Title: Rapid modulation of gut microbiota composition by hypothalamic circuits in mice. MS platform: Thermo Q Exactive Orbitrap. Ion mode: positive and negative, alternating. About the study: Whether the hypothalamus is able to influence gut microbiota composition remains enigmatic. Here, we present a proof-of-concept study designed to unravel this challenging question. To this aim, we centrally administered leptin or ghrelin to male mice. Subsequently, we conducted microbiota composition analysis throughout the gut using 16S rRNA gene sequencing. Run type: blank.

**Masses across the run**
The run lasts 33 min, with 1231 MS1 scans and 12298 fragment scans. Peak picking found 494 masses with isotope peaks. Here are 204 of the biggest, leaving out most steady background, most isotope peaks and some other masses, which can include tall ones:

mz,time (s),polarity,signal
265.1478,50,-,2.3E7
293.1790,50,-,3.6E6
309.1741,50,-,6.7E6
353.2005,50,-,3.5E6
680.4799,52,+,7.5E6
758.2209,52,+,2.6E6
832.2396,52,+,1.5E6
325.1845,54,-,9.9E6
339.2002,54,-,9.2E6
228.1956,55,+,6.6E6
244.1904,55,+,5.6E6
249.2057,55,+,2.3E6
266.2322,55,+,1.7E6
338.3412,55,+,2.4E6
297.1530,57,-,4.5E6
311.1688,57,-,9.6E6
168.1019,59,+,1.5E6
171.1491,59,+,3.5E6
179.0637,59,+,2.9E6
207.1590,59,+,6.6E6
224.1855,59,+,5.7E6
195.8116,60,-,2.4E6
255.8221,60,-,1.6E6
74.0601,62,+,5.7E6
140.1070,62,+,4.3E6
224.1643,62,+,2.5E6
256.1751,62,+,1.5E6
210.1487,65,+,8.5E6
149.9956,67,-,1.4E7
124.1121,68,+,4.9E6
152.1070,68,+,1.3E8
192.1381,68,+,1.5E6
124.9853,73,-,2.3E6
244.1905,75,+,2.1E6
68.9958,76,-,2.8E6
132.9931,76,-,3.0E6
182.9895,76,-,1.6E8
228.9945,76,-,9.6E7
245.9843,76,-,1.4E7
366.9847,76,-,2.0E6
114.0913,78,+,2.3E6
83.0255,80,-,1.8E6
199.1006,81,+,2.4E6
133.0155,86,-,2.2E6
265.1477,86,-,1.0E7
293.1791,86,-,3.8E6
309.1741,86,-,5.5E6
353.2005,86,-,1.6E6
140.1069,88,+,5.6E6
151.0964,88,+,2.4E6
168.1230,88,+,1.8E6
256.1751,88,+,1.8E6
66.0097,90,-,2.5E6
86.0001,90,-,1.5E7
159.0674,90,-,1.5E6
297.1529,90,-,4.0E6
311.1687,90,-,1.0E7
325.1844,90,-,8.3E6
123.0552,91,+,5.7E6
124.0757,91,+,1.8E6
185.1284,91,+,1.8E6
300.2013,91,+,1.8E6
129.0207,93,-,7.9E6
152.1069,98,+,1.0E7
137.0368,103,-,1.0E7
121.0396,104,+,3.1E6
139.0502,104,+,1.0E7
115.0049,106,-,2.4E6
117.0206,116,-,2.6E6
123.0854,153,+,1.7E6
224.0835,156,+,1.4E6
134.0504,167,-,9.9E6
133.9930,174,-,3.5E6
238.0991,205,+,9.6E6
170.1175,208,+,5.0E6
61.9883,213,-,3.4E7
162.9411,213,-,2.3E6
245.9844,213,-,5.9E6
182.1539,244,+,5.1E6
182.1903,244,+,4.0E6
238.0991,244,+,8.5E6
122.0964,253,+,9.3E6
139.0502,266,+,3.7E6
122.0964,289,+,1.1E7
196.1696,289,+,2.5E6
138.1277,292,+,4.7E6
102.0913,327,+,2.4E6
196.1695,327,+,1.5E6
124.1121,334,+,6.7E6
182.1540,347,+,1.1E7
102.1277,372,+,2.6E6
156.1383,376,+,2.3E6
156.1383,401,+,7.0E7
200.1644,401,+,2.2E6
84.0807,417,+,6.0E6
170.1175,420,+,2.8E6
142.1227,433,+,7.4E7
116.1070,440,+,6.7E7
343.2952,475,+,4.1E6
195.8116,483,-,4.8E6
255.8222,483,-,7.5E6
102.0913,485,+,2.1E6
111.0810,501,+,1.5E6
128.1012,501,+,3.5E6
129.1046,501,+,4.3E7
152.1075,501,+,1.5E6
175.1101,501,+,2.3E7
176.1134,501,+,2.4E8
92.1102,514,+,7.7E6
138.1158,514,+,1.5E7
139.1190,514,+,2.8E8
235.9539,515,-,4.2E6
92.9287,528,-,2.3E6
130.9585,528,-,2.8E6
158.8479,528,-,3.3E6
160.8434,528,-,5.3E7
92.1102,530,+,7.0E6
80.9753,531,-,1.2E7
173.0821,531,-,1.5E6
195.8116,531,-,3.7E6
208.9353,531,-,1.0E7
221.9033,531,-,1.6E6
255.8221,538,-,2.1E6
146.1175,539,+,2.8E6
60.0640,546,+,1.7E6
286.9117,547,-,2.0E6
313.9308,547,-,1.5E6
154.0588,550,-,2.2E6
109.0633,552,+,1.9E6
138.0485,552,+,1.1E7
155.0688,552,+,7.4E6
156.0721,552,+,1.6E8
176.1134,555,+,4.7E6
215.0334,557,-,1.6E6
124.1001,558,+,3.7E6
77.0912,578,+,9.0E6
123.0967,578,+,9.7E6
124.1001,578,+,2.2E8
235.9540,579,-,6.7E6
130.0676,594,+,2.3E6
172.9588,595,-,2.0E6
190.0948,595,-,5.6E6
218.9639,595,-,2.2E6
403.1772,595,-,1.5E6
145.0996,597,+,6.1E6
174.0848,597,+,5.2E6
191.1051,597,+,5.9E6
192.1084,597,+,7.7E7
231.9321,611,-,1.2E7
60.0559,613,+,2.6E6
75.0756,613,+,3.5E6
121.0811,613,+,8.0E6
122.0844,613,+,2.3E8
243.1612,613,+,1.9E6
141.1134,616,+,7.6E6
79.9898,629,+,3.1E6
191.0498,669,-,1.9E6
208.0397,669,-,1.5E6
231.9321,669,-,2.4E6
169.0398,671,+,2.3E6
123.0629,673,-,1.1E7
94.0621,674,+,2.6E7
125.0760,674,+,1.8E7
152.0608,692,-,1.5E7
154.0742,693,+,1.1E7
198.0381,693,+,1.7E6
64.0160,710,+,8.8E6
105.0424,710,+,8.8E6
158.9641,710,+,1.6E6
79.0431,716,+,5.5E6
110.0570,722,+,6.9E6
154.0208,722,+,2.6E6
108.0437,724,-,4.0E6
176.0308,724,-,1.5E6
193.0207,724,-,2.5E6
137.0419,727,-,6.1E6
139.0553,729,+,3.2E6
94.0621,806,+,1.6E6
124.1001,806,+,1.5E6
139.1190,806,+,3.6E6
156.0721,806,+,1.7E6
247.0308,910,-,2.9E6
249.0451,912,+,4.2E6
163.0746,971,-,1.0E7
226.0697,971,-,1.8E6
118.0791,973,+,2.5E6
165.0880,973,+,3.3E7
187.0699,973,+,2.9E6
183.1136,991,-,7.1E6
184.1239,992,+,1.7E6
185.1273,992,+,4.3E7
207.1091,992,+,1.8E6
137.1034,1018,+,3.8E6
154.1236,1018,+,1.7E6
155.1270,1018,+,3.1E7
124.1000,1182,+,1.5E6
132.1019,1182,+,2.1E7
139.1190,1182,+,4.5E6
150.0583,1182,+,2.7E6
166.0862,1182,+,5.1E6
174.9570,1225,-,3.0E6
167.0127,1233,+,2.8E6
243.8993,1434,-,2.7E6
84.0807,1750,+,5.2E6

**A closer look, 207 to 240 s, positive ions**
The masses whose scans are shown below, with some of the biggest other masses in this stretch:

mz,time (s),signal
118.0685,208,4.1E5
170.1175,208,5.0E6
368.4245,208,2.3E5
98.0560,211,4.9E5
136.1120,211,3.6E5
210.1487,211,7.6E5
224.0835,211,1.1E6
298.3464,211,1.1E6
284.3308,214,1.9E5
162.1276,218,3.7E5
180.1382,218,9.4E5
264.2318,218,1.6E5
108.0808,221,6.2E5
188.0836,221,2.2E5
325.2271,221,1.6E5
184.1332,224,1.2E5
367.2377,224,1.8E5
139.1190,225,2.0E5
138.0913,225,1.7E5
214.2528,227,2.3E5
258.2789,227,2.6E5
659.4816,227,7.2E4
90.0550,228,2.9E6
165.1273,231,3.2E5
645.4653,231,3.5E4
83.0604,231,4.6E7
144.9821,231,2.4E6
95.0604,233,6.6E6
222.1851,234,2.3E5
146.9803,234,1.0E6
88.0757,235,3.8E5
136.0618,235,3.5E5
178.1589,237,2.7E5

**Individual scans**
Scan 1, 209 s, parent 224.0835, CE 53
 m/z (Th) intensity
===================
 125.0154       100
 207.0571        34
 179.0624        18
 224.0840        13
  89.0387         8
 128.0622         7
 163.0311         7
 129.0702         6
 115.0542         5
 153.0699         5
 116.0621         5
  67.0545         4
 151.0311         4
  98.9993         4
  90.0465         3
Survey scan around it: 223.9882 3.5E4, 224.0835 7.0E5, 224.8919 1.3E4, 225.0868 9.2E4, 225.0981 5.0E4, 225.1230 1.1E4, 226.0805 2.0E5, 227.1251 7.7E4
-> Losses: H3N (ammonia) to 207.0571. Marker ions: 125.0154 chlorobenzyl. Formula C12H14ClNO, ion [M+H]+. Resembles Norketamine (NC1(c2ccccc2Cl)CCCCC1=O) but not peak for peak; possibly an isomer. Class: Benzenoids / Benzene and substituted derivatives.

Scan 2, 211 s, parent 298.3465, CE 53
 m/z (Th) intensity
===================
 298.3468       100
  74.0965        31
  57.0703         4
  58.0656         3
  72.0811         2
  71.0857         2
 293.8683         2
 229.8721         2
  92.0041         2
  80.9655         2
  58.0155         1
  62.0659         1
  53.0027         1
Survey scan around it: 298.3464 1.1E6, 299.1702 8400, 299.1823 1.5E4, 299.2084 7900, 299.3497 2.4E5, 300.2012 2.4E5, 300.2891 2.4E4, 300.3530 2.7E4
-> Fragments: 74.0965 C4H12N+, 58.0656 C3H8N+, 57.0703 C4H9+. The ion is C20H44N+. Class: Organonitrogen compounds.

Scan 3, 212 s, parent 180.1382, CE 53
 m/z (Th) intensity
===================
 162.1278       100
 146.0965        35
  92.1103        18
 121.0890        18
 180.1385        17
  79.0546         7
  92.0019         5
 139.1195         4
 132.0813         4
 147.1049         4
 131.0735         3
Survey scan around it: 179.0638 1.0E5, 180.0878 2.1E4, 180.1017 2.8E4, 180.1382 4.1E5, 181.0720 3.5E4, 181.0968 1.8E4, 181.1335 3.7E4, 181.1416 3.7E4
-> Fragment formulas: 162.1278 C11H16N+, 146.0965 C10H12N+, 79.0546 C6H7+. The ion is C11H18NO+.

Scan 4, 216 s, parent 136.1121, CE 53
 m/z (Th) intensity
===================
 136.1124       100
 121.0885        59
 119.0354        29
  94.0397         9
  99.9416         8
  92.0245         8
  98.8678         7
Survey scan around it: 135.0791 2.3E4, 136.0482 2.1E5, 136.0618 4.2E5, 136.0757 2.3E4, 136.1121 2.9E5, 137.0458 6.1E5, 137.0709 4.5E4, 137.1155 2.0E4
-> The ion is C9H14N+. The spectrum may be mixed.

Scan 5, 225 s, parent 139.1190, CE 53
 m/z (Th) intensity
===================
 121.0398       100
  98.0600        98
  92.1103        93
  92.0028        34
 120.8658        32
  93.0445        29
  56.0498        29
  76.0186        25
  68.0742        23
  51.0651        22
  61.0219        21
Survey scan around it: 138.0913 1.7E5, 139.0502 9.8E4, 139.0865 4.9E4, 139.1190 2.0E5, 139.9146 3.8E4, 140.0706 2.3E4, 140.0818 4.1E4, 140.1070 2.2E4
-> No confident match or formula.

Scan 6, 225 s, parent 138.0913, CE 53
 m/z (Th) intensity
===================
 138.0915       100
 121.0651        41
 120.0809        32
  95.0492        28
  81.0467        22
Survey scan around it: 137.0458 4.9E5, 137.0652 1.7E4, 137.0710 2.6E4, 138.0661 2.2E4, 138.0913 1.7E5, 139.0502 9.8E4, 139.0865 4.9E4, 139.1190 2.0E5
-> Fragment formulas: 121.0651 C8H9O+, 120.0809 C8H10N+, 95.0492 C6H7O+. Ion C8H12NO+, likely [M+H]+ of C8H11NO; structure open.
Possible structures for C8H11NO [M+H]+ (probability): 14% m-Tyramine, NCCc1cccc(O)c1; 86% other

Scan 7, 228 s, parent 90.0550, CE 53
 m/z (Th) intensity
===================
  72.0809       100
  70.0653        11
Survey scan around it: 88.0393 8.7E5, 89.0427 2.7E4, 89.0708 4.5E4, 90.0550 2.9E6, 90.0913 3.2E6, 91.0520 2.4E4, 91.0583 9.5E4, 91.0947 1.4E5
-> The ion is C3H8NO2+. Much of the strong signal is not assigned to this ion. The spectrum may be mixed.

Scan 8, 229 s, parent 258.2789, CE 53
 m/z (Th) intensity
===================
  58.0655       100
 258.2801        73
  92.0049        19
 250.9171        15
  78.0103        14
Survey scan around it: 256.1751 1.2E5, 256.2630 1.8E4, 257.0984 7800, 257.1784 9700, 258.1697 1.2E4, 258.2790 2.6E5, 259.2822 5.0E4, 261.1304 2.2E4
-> Tentative composition C16H36NO+.

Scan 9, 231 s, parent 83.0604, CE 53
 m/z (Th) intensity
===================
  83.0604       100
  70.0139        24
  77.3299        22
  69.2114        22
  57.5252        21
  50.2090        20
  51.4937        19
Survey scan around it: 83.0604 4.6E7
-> The ion is C4H7N2+. This scan alone may not settle the call. Much of the strong signal is not assigned to this ion.

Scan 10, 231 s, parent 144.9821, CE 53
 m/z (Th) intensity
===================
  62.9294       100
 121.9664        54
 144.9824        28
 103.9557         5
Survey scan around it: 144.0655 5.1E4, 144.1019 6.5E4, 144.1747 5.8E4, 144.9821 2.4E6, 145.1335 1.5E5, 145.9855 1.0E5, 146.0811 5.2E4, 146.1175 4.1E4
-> Reads as inorganic or metal-containing ion.

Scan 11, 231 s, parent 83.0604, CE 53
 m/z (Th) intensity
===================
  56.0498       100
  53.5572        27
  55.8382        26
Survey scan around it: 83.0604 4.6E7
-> Tentatively Fomepizole, Cc1cn[nH]c1 (C4H6N2, [M+H]+). This scan alone may not settle the call.
Possible structures for C4H6N2 [M+H]+ (probability): 60% Fomepizole, Cc1cn[nH]c1; 8% 4-methylimidazole, Cc1cnc[nH]1; 32% other

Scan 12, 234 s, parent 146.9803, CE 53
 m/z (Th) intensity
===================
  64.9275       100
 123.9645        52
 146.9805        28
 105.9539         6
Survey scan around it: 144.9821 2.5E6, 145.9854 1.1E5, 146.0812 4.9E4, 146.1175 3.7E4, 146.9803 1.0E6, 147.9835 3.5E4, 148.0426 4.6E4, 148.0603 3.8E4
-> Reads as inorganic or metal-containing ion.

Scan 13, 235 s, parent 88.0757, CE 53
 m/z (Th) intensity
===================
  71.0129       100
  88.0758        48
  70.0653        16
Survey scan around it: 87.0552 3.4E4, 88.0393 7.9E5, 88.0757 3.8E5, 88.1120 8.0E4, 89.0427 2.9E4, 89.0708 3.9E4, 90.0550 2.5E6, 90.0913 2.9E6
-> Ion C4H10NO+, likely [M+H]+ of C4H9NO; structure open. Much of the strong signal is not assigned to this ion. The spectrum may be mixed.

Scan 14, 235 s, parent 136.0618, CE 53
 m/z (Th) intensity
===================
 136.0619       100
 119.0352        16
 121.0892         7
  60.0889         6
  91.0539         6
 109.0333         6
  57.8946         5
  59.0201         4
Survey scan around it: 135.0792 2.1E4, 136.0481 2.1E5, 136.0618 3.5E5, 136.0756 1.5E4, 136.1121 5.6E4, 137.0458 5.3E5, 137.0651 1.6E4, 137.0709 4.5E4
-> Tentative composition C5H6N5+.

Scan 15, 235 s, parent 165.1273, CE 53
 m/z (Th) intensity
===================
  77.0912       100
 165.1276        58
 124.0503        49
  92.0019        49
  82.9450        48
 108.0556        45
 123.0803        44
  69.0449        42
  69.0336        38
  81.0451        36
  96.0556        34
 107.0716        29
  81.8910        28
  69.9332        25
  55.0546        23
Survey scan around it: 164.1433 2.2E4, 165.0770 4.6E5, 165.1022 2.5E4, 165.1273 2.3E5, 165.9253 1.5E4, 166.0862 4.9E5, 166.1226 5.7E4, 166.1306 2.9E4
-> Tentative composition C11H17O+. This scan alone may not settle the call. The spectrum may be mixed.

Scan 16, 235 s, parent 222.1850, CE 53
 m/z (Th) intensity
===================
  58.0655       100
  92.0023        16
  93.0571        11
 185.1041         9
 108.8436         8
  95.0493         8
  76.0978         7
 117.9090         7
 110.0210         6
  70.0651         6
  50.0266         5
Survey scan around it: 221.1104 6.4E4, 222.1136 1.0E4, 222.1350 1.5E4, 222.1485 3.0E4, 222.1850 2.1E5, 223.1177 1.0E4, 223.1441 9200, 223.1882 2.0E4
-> Fragment formulas: 95.0493 C6H7O+, 70.0651 C4H8N+, 58.0655 C3H8N+. Tentative composition C14H24NO+.

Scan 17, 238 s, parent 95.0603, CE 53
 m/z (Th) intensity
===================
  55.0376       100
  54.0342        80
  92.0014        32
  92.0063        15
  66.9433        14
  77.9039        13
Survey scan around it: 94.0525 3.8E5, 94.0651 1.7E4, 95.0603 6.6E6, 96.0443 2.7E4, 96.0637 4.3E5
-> The ion is C5H7N2+. Much of the strong signal is not assigned to this ion.

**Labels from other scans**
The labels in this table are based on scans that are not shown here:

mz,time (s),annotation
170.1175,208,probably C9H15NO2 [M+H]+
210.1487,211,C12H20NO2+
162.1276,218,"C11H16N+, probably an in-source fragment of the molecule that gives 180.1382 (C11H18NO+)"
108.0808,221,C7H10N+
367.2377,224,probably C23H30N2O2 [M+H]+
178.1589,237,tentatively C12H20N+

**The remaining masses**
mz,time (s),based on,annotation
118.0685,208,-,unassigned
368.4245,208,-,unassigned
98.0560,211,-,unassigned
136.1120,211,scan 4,probably C9H14N+ (the spectrum may be mixed)
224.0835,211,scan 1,"tentatively Norketamine or an isomer, C12H14ClNO [M+H]+"
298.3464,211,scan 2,C20H44N+
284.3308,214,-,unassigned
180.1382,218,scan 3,C11H18NO+
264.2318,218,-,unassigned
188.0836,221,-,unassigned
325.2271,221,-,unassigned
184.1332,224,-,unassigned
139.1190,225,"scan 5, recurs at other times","unassigned (perhaps background, or a peak's tail)"
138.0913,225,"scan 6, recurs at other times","probably C8H11NO [M+H]+ (perhaps background, or a peak's tail)"
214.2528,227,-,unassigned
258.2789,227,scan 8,tentatively C16H36NO+
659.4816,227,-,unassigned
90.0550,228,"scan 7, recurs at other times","probably C3H8NO2+ (the spectrum may be mixed) (perhaps background, or a peak's tail)"
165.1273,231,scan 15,tentatively C11H17O+ (the spectrum may be mixed)
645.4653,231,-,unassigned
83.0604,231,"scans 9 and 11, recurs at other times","tentatively Fomepizole, C4H6N2 [M+H]+ (perhaps background, or a peak's tail)"
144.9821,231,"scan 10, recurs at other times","probably an inorganic or metal-containing ion (perhaps background, or a peak's tail)"
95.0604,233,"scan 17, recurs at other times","probably C5H7N2+ (the spectrum may be mixed) (perhaps background, or a peak's tail)"
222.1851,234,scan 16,tentatively C14H24NO+
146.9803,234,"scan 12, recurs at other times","probably an inorganic or metal-containing ion (perhaps background, or a peak's tail)"
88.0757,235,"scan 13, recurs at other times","probably C4H9NO [M+H]+ (the spectrum may be mixed) (perhaps background, or a peak's tail)"
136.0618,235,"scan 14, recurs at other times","tentatively C5H6N5+ (perhaps background, or a peak's tail)"